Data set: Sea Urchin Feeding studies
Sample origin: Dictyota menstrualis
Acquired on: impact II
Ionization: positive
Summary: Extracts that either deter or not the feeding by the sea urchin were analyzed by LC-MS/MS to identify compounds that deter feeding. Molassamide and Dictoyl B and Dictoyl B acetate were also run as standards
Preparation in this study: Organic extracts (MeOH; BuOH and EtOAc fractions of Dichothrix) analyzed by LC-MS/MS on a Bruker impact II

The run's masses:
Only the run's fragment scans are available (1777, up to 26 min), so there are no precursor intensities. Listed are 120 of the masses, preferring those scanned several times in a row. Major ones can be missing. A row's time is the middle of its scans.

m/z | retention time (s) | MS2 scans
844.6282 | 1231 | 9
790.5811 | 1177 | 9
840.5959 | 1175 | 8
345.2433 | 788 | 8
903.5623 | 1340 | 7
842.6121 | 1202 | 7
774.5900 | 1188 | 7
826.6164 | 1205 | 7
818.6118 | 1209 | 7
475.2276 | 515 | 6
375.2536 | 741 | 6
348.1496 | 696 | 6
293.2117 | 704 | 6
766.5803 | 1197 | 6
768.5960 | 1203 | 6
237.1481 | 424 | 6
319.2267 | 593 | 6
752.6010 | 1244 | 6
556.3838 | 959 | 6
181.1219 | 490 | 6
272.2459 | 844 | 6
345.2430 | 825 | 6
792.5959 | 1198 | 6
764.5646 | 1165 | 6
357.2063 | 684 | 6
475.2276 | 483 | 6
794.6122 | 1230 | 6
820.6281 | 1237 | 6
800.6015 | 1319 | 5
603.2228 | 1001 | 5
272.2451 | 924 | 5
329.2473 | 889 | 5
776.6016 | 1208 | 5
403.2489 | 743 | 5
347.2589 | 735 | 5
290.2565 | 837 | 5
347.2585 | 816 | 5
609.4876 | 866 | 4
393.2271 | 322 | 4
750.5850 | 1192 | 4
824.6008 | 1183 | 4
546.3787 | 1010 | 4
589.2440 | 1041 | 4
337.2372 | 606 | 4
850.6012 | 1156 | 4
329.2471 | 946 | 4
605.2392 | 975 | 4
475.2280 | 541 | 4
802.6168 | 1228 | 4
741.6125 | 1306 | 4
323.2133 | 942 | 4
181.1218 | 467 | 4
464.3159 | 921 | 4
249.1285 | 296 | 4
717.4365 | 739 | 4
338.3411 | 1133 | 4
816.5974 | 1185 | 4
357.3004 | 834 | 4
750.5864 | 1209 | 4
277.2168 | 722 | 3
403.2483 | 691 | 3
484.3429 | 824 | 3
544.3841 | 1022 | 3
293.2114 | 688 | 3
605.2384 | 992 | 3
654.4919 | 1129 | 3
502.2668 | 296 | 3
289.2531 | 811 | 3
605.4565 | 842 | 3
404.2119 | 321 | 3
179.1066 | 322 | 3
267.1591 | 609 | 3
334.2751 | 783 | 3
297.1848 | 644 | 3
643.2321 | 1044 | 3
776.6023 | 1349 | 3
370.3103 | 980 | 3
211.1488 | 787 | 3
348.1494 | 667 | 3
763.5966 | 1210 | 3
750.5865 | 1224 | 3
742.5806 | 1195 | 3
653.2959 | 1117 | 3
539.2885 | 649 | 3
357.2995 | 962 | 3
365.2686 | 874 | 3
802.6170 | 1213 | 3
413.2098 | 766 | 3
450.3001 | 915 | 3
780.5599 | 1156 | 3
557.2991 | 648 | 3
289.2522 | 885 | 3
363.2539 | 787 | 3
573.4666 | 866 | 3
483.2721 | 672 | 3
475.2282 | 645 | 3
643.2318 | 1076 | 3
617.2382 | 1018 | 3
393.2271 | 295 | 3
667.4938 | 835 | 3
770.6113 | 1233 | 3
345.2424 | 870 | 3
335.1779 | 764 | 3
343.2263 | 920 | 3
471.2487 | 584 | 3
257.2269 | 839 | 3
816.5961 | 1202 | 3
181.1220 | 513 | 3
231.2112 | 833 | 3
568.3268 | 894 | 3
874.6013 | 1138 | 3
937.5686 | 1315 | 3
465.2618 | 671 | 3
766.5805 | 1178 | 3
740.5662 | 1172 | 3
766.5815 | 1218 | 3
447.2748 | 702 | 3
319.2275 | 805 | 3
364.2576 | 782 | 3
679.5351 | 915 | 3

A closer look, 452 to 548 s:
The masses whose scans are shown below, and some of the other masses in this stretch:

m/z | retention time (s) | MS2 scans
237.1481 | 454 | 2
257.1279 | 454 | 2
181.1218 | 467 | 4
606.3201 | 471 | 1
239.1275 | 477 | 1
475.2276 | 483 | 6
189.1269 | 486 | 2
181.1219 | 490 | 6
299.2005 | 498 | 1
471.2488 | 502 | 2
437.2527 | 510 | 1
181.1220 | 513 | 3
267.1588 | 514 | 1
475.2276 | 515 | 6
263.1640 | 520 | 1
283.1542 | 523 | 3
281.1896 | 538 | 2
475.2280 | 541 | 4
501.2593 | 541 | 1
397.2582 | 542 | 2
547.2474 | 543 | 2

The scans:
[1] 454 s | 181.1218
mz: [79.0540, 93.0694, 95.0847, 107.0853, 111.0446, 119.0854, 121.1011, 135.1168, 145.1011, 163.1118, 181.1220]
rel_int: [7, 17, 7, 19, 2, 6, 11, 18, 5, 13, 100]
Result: Level 3: C11H16O2 | [M+H]+ | Dihydroactinidiolide or isomer | C1=C2C(C)(C)CCCC2(C)OC1=O. Compound class: Organoheterocyclic compounds > Benzofurans.
Peak assignments: 181.1220: C11H17O2+ precursor; 163.1118: C11H15O+ loss of H2O; 135.1168: C10H15+ loss of CH2O2; 119.0854: C9H11+ loss of C2H6O2; 111.0446: C6H7O2+ loss of C5H10; 107.0853: C8H11+ loss of C3H6O2; 95.0847: C7H11+ loss of C4H6O2; 93.0694: C7H9+ loss of C4H8O2; 79.0540: C6H7+

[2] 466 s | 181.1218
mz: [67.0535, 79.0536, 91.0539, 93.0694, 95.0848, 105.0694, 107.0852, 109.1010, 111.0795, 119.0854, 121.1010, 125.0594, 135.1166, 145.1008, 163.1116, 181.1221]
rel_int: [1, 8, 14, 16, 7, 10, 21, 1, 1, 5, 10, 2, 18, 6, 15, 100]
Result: [M+H]+ of C11H16O2. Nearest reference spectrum Dihydroactinidiolide, C1(C)(C)CCCC2(C)OC(=O)C=C12; the fit is partial, so an isomer is as likely. Class: Organoheterocyclic compounds > Benzofurans.
Peak assignments: 181.1221: C11H17O2+ precursor; 163.1116: C11H15O+ loss of H2O; 135.1166: C10H15+ loss of CH2O2; 125.0594: C7H9O2+ loss of C4H8; 119.0854: C9H11+ loss of C2H6O2; 111.0795: C7H11O+ loss of C4H6O; 109.1010: C8H13+ loss of C3H4O2; 107.0852: C8H11+ loss of C3H6O2; 105.0694: C8H9+ loss of C3H8O2; 95.0848: C7H11+ loss of C4H6O2; 93.0694: C7H9+ loss of C4H8O2; 91.0539: C7H7+ loss of C4H10O2; 79.0536: C6H7+; 67.0535: C5H7+

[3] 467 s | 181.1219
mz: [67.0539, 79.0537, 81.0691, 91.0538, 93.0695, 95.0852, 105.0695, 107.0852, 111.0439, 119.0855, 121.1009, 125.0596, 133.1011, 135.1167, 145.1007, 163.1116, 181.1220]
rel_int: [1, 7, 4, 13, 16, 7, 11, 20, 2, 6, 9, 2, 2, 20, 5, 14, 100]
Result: Formula C11H16O2, ion [M+H]+. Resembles Dihydroactinidiolide (CC1(C)CCCC2(C)OC(=O)C=C12) but not peak for peak; possibly an isomer. Compound class: Benzofurans.
Peak assignments: 181.1220: C11H17O2+ precursor; 163.1116: C11H15O+ loss of H2O; 135.1167: C10H15+ loss of CH2O2; 125.0596: C7H9O2+ loss of C4H8; 119.0855: C9H11+ loss of C2H6O2; 107.0852: C8H11+ loss of C3H6O2; 105.0695: C8H9+ loss of C3H8O2; 95.0852: C7H11+ loss of C4H6O2; 93.0695: C7H9+ loss of C4H8O2; 91.0538: C7H7+ loss of C4H10O2; 81.0691: C6H9+; 79.0537: C6H7+; 67.0539: C5H7+

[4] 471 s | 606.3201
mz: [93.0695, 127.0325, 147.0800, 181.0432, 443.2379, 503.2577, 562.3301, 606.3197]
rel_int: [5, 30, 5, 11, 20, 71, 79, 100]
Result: Mass differences fit CO2 to 562.3301. By mass alone: 93.0695 C7H9+. Ranked ion formulas (unconfirmed): C31H48N3O7S+, score 0.18. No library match.

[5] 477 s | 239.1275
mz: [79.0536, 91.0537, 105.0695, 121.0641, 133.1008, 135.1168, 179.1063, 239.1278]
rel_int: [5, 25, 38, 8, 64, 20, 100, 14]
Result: C13H19O4+; most likely C13H18O4 as [M+H]+. No structure assigned.
Peak assignments: 239.1278: C13H19O4+ precursor; 179.1063: C11H15O2+ loss of C2H4O2; 135.1168: C10H15+; 121.0641: C8H9O+; 105.0695: C8H9+; 91.0537: C7H7+; 79.0536: C6H7+

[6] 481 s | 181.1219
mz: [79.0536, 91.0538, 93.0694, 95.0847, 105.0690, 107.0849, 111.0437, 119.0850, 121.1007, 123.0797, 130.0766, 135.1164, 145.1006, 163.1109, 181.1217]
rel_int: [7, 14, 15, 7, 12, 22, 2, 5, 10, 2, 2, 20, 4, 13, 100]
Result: C11H17O2+; most likely C11H16O2 as [M+H]+. No structure assigned.
Peak assignments: 181.1217: C11H17O2+ precursor; 163.1109: C11H15O+ loss of H2O; 135.1164: C10H15+ loss of CH2O2; 123.0797: C8H11O+ loss of C3H6O; 119.0850: C9H11+ loss of C2H6O2; 111.0437: C6H7O2+ loss of C5H10; 107.0849: C8H11+ loss of C3H6O2; 105.0690: C8H9+ loss of C3H8O2; 95.0847: C7H11+ loss of C4H6O2; 93.0694: C7H9+ loss of C4H8O2; 91.0538: C7H7+ loss of C4H10O2; 79.0536: C6H7+

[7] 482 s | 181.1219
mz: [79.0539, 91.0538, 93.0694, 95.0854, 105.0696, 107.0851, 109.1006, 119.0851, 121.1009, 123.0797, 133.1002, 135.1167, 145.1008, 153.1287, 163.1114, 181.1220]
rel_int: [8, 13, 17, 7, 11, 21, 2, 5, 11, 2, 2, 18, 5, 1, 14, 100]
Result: C11H16O2, [M+H]+: Dihydroactinidiolide or an isomer (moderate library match). CC1(C)CCCC2(C)OC(=O)C=C12. Compound class: Organoheterocyclic compounds / Benzofurans.
Peak assignments: 181.1220: C11H17O2+ precursor; 163.1114: C11H15O+ loss of H2O; 135.1167: C10H15+ loss of CH2O2; 123.0797: C8H11O+ loss of C3H6O; 119.0851: C9H11+ loss of C2H6O2; 109.1006: C8H13+ loss of C3H4O2; 107.0851: C8H11+ loss of C3H6O2; 105.0696: C8H9+ loss of C3H8O2; 95.0854: C7H11+ loss of C4H6O2; 93.0694: C7H9+ loss of C4H8O2; 91.0538: C7H7+ loss of C4H10O2; 79.0539: C6H7+

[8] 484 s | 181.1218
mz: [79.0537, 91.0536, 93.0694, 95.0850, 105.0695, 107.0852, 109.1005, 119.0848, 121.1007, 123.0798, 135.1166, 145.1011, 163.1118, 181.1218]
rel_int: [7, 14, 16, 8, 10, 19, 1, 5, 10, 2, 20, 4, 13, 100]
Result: C11H17O2+; most likely C11H16O2 as [M+H]+. No structure assigned.
Peak assignments: 181.1218: C11H17O2+ precursor; 163.1118: C11H15O+ loss of H2O; 135.1166: C10H15+ loss of CH2O2; 123.0798: C8H11O+ loss of C3H6O; 119.0848: C9H11+ loss of C2H6O2; 109.1005: C8H13+ loss of C3H4O2; 107.0852: C8H11+ loss of C3H6O2; 105.0695: C8H9+ loss of C3H8O2; 95.0850: C7H11+ loss of C4H6O2; 93.0694: C7H9+ loss of C4H8O2; 91.0536: C7H7+ loss of C4H10O2; 79.0537: C6H7+
Possible structures for C11H16O2 [M+H]+ (probability): Dihydroactinidiolide, CC1(C)CCCC2(C)OC(=O)C=C12, p=0.14; none of these, p=0.86

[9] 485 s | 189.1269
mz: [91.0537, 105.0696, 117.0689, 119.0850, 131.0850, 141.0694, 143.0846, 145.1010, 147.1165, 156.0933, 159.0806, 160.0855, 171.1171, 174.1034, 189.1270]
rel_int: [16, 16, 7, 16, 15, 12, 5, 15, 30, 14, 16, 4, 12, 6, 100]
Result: Ion formula C13H17O+; adduct and structure open.
Peak assignments: 189.1270: C13H17O+ precursor; 174.1034: C12H14O+•; 159.0806: C11H11O+ loss of C2H6; 156.0933: C12H12+•; 143.0846: C11H11+ loss of C2H6O; 141.0694: C11H9+; 119.0850: C9H11+ loss of C4H6O; 117.0689: C9H9+ loss of C4H8O; 105.0696: C8H9+ loss of C5H8O; 91.0537: C7H7+ loss of C6H10O

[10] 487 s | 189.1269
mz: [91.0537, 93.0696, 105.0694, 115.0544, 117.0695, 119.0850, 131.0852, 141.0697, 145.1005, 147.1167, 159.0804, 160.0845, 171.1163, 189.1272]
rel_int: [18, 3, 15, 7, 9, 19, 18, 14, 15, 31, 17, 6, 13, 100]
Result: Ion formula C13H17O+; adduct and structure open.
Peak assignments: 189.1272: C13H17O+ precursor; 159.0804: C11H11O+ loss of C2H6; 141.0697: C11H9+; 119.0850: C9H11+ loss of C4H6O; 117.0695: C9H9+ loss of C4H8O; 115.0544: C9H7+ loss of C4H10O; 105.0694: C8H9+ loss of C5H8O; 93.0696: C7H9+ loss of C6H8O; 91.0537: C7H7+ loss of C6H10O

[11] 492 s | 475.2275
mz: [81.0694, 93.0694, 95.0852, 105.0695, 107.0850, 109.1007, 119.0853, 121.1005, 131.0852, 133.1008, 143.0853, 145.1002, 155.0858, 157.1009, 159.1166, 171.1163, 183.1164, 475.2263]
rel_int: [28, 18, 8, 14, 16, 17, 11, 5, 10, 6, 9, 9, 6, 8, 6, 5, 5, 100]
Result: By mass alone: 155.0858 C12H11+, 143.0853 C11H11+, 119.0853 C9H11+, 109.1007 C8H13+, 107.0850 C8H11+, 105.0695 C8H9+, 95.0852 C7H11+, 93.0694 C7H9+, 81.0694 C6H9+. Ranked ion formulas (unconfirmed): C21H35N2O10+, score 0.43; C33H31O3+, score 0.16. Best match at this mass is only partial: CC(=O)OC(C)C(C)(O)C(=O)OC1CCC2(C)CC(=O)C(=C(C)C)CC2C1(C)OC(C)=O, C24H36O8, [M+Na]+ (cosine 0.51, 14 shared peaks).

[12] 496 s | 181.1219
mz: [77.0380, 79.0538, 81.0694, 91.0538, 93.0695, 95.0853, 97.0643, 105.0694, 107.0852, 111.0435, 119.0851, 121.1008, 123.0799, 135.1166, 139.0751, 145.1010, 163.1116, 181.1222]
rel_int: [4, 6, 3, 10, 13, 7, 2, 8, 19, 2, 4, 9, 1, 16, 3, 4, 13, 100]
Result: [M+H]+ of C11H16O2. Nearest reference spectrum Dihydroactinidiolide, CC1(C)CCCC2(C)OC(=O)C=C12; the fit is partial, so an isomer is as likely. Belongs to Benzofurans.
Peak assignments: 181.1222: C11H17O2+ precursor; 163.1116: C11H15O+ loss of H2O; 139.0751: C8H11O2+ loss of C3H6; 135.1166: C10H15+ loss of CH2O2; 123.0799: C8H11O+ loss of C3H6O; 119.0851: C9H11+ loss of C2H6O2; 111.0435: C6H7O2+ loss of C5H10; 107.0852: C8H11+ loss of C3H6O2; 105.0694: C8H9+ loss of C3H8O2; 97.0643: C6H9O+ loss of C5H8O; 95.0853: C7H11+ loss of C4H6O2; 93.0695: C7H9+ loss of C4H8O2; 91.0538: C7H7+ loss of C4H10O2; 81.0694: C6H9+; 79.0538: C6H7+

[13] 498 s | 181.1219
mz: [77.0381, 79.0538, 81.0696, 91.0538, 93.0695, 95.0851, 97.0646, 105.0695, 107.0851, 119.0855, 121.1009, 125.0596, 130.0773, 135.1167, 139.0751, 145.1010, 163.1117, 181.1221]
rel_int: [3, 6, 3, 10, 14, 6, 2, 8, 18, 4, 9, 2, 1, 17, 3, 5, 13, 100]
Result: Level 3: C11H16O2 | [M+H]+ | Dihydroactinidiolide or isomer | CC1(C)CCCC2(C)OC(=O)C=C12. Compound class: Organoheterocyclic compounds / Benzofurans.
Peak assignments: 181.1221: C11H17O2+ precursor; 163.1117: C11H15O+ loss of H2O; 139.0751: C8H11O2+ loss of C3H6; 135.1167: C10H15+ loss of CH2O2; 125.0596: C7H9O2+ loss of C4H8; 119.0855: C9H11+ loss of C2H6O2; 107.0851: C8H11+ loss of C3H6O2; 105.0695: C8H9+ loss of C3H8O2; 97.0646: C6H9O+ loss of C5H8O; 95.0851: C7H11+ loss of C4H6O2; 93.0695: C7H9+ loss of C4H8O2; 91.0538: C7H7+ loss of C4H10O2; 81.0696: C6H9+; 79.0538: C6H7+; 77.0381: C6H5+

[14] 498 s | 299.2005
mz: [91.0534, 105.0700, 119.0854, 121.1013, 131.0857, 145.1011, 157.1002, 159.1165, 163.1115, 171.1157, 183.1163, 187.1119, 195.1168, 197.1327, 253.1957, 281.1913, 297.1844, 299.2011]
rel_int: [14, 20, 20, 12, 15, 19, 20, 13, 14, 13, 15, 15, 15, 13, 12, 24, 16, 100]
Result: Ion formula C20H27O2+; adduct and structure open.
Peak assignments: 299.2011: C20H27O2+ precursor; 253.1957: C19H25+ loss of CH2O2; 197.1327: C15H17+; 195.1168: C15H15+; 187.1119: C13H15O+; 163.1115: C11H15O+; 119.0854: C9H11+; 105.0700: C8H9+; 91.0534: C7H7+

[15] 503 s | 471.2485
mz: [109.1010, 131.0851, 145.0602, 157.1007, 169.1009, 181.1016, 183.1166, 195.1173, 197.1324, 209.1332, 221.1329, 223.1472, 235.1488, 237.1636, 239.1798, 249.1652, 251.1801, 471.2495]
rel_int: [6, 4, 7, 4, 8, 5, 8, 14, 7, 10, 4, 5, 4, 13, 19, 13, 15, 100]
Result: By mass alone: 145.0602 C5H9N2O3+, 109.1010 C8H13+. No confident formula. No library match.

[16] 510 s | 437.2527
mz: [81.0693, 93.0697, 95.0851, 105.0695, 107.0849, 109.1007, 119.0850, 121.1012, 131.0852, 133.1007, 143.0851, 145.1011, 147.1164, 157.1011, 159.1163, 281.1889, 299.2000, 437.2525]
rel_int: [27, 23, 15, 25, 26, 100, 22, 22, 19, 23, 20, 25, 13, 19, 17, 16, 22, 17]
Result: C24H37O7+; most likely C24H36O7 as [M+H]+. No structure assigned.
Peak assignments: 437.2525: C24H37O7+ precursor; 299.2000: C20H27O2+; 143.0851: C11H11+; 119.0850: C9H11+; 109.1007: C8H13+; 107.0849: C8H11+; 105.0695: C8H9+; 95.0851: C7H11+; 93.0697: C7H9+; 81.0693: C6H9+

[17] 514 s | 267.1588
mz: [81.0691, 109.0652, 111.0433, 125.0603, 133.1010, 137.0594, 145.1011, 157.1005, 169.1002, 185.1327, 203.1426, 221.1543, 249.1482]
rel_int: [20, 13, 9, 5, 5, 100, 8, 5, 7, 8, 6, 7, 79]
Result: Ion formula C15H23O4+; adduct and structure open.
Peak assignments: 249.1482: C15H21O3+ loss of H2O; 203.1426: C14H19O+ loss of CH2O2 + H2O; 137.0594: C8H9O2+; 125.0603: C7H9O2+; 111.0433: C6H7O2+; 109.0652: C7H9O+; 81.0691: C6H9+

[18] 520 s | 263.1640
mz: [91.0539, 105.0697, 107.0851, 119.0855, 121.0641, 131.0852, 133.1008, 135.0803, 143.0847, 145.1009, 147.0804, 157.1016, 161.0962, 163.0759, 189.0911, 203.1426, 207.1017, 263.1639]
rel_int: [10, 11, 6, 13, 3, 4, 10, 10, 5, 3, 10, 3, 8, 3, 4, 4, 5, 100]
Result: Ion formula C16H23O3+; adduct and structure open.
Peak assignments: 263.1639: C16H23O3+ precursor; 207.1017: C12H15O3+ loss of C4H8; 203.1426: C14H19O+ loss of C2H4O2; 189.0911: C12H13O2+ loss of C4H10O; 163.0759: C10H11O2+; 161.0962: C11H13O+; 147.0804: C10H11O+; 143.0847: C11H11+; 135.0803: C9H11O+; 121.0641: C8H9O+; 119.0855: C9H11+; 107.0851: C8H11+; 105.0697: C8H9+; 91.0539: C7H7+
Possible structures for C16H22O3 [M+H]+ (probability): C=C(C)C1CCC(C(=O)OC)=C2C(=O)CC(C)C2C1, p=0.07; C=C(C)CC1(C(=O)OC)C(=C)C2CC(C1=O)C2(C)C, p=0.06; none of these, p=0.87

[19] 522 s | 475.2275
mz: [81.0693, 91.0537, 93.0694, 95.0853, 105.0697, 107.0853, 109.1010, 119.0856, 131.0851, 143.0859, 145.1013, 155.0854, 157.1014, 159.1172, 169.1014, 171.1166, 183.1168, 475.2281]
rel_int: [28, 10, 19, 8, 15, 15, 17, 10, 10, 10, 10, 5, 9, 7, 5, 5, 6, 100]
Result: By mass alone: 155.0854 C12H11+, 143.0859 C11H11+, 119.0856 C9H11+, 109.1010 C8H13+, 107.0853 C8H11+, 105.0697 C8H9+, 95.0853 C7H11+, 93.0694 C7H9+, 91.0537 C7H7+, 81.0693 C6H9+. Ranked ion formulas (unconfirmed): C21H35N2O10+, score 0.42; C33H31O3+, score 0.16. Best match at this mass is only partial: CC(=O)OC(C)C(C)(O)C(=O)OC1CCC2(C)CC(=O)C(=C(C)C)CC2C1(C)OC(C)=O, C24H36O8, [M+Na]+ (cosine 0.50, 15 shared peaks).

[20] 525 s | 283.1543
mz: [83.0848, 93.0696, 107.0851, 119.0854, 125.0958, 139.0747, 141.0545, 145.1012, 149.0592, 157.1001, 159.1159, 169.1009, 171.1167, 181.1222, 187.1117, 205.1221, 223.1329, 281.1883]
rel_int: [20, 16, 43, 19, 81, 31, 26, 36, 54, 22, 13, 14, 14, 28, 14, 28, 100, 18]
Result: C15H23O5+; most likely C15H22O5 as [M+H]+. No structure assigned.
Peak assignments: 223.1329: C13H19O3+ loss of C2H4O2; 205.1221: C13H17O2+ loss of C2H6O3; 187.1117: C13H15O+; 181.1222: C11H17O2+; 149.0592: C9H9O2+; 141.0545: C7H9O3+; 139.0747: C8H11O2+; 125.0958: C8H13O+; 119.0854: C9H11+; 107.0851: C8H11+; 93.0696: C7H9+; 83.0848: C6H11+

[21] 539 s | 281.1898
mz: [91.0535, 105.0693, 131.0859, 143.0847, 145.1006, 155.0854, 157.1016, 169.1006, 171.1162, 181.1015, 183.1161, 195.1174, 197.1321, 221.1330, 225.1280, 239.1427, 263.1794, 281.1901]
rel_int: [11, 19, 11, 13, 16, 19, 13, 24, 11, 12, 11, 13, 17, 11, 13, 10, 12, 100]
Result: Ion formula C20H25O+; adduct and structure open.
Peak assignments: 281.1901: C20H25O+ precursor; 263.1794: C20H23+ loss of H2O; 239.1427: C17H19O+ loss of C3H6; 225.1280: C16H17O+ loss of C4H8; 221.1330: C17H17+ loss of C3H8O; 197.1321: C15H17+ loss of C5H8O; 195.1174: C15H15+ loss of C5H10O; 181.1015: C14H13+; 155.0854: C12H11+; 143.0847: C11H11+; 105.0693: C8H9+; 91.0535: C7H7+

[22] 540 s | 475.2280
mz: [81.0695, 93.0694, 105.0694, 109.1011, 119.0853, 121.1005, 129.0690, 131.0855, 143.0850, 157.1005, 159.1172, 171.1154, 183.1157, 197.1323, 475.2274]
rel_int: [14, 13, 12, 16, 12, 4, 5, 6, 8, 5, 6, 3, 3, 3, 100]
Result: By mass alone: 143.0850 C11H11+, 129.0690 C10H9+, 119.0853 C9H11+, 109.1011 C8H13+, 105.0694 C8H9+, 93.0694 C7H9+, 81.0695 C6H9+. No confident formula. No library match.

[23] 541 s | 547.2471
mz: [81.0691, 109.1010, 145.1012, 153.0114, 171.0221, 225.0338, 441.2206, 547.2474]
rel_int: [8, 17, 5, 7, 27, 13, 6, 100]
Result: By mass alone: 109.1010 C8H13+, 81.0691 C6H9+. Ranked ion formulas (unconfirmed): C28H39N2O7S+, score 0.32. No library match.

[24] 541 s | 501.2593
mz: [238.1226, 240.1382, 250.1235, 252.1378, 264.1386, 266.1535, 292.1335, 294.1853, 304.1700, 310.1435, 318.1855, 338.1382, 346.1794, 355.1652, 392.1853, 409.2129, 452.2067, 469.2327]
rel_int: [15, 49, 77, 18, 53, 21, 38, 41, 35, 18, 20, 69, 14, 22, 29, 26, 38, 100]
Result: Mass differences fit CH4O to 469.2327. No confident formula. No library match.

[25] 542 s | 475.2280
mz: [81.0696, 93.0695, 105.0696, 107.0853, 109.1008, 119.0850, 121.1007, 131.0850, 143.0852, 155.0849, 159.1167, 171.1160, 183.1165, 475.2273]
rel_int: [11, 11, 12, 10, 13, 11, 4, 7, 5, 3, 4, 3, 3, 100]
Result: By mass alone: 155.0849 C12H11+, 143.0852 C11H11+, 119.0850 C9H11+, 109.1008 C8H13+, 107.0853 C8H11+, 105.0696 C8H9+, 93.0695 C7H9+, 81.0696 C6H9+. No confident formula. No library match.

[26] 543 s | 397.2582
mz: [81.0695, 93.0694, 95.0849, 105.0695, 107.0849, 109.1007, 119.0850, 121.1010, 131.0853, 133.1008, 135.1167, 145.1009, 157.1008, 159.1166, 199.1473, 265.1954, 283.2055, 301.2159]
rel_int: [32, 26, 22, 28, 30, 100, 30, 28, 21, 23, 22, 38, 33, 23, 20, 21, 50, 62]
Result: C22H37O6+; most likely C22H36O6 as [M+H]+. No structure assigned.
Peak assignments: 301.2159: C20H29O2+; 283.2055: C20H27O+; 265.1954: C20H25+; 199.1473: C15H19+; 135.1167: C10H15+; 119.0850: C9H11+; 109.1007: C8H13+; 107.0849: C8H11+; 105.0695: C8H9+; 95.0849: C7H11+; 93.0694: C7H9+; 81.0695: C6H9+

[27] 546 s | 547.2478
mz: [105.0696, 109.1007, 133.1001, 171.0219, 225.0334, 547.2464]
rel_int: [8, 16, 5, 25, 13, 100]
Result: By mass alone: 109.1007 C8H13+, 105.0696 C8H9+. No confident formula. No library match.

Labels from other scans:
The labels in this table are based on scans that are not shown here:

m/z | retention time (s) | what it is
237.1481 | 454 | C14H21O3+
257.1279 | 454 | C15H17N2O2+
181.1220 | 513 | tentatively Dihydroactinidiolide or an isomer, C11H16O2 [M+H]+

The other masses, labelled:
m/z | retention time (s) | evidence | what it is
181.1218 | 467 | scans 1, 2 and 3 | tentatively Dihydroactinidiolide or an isomer, C11H16O2 [M+H]+
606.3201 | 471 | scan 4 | unknown
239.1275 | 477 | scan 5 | probably C13H18O4 [M+H]+
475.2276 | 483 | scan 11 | unknown
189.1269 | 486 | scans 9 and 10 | C13H17O+
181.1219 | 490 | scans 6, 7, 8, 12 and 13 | tentatively Dihydroactinidiolide or an isomer, C11H16O2 [M+H]+
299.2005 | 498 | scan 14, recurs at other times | C20H27O2+ (perhaps background, or a peak's tail)
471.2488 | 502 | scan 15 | unknown
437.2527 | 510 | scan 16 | probably C24H36O7 [M+H]+
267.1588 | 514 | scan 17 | C15H23O4+
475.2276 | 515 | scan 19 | unknown
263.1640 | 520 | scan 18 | C16H23O3+
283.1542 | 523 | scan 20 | probably C15H22O5 [M+H]+
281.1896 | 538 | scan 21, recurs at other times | C20H25O+ (perhaps background, or a peak's tail)
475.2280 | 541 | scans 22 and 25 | unknown
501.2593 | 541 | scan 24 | unknown
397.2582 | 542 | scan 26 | probably C22H36O6 [M+H]+
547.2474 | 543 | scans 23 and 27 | unknown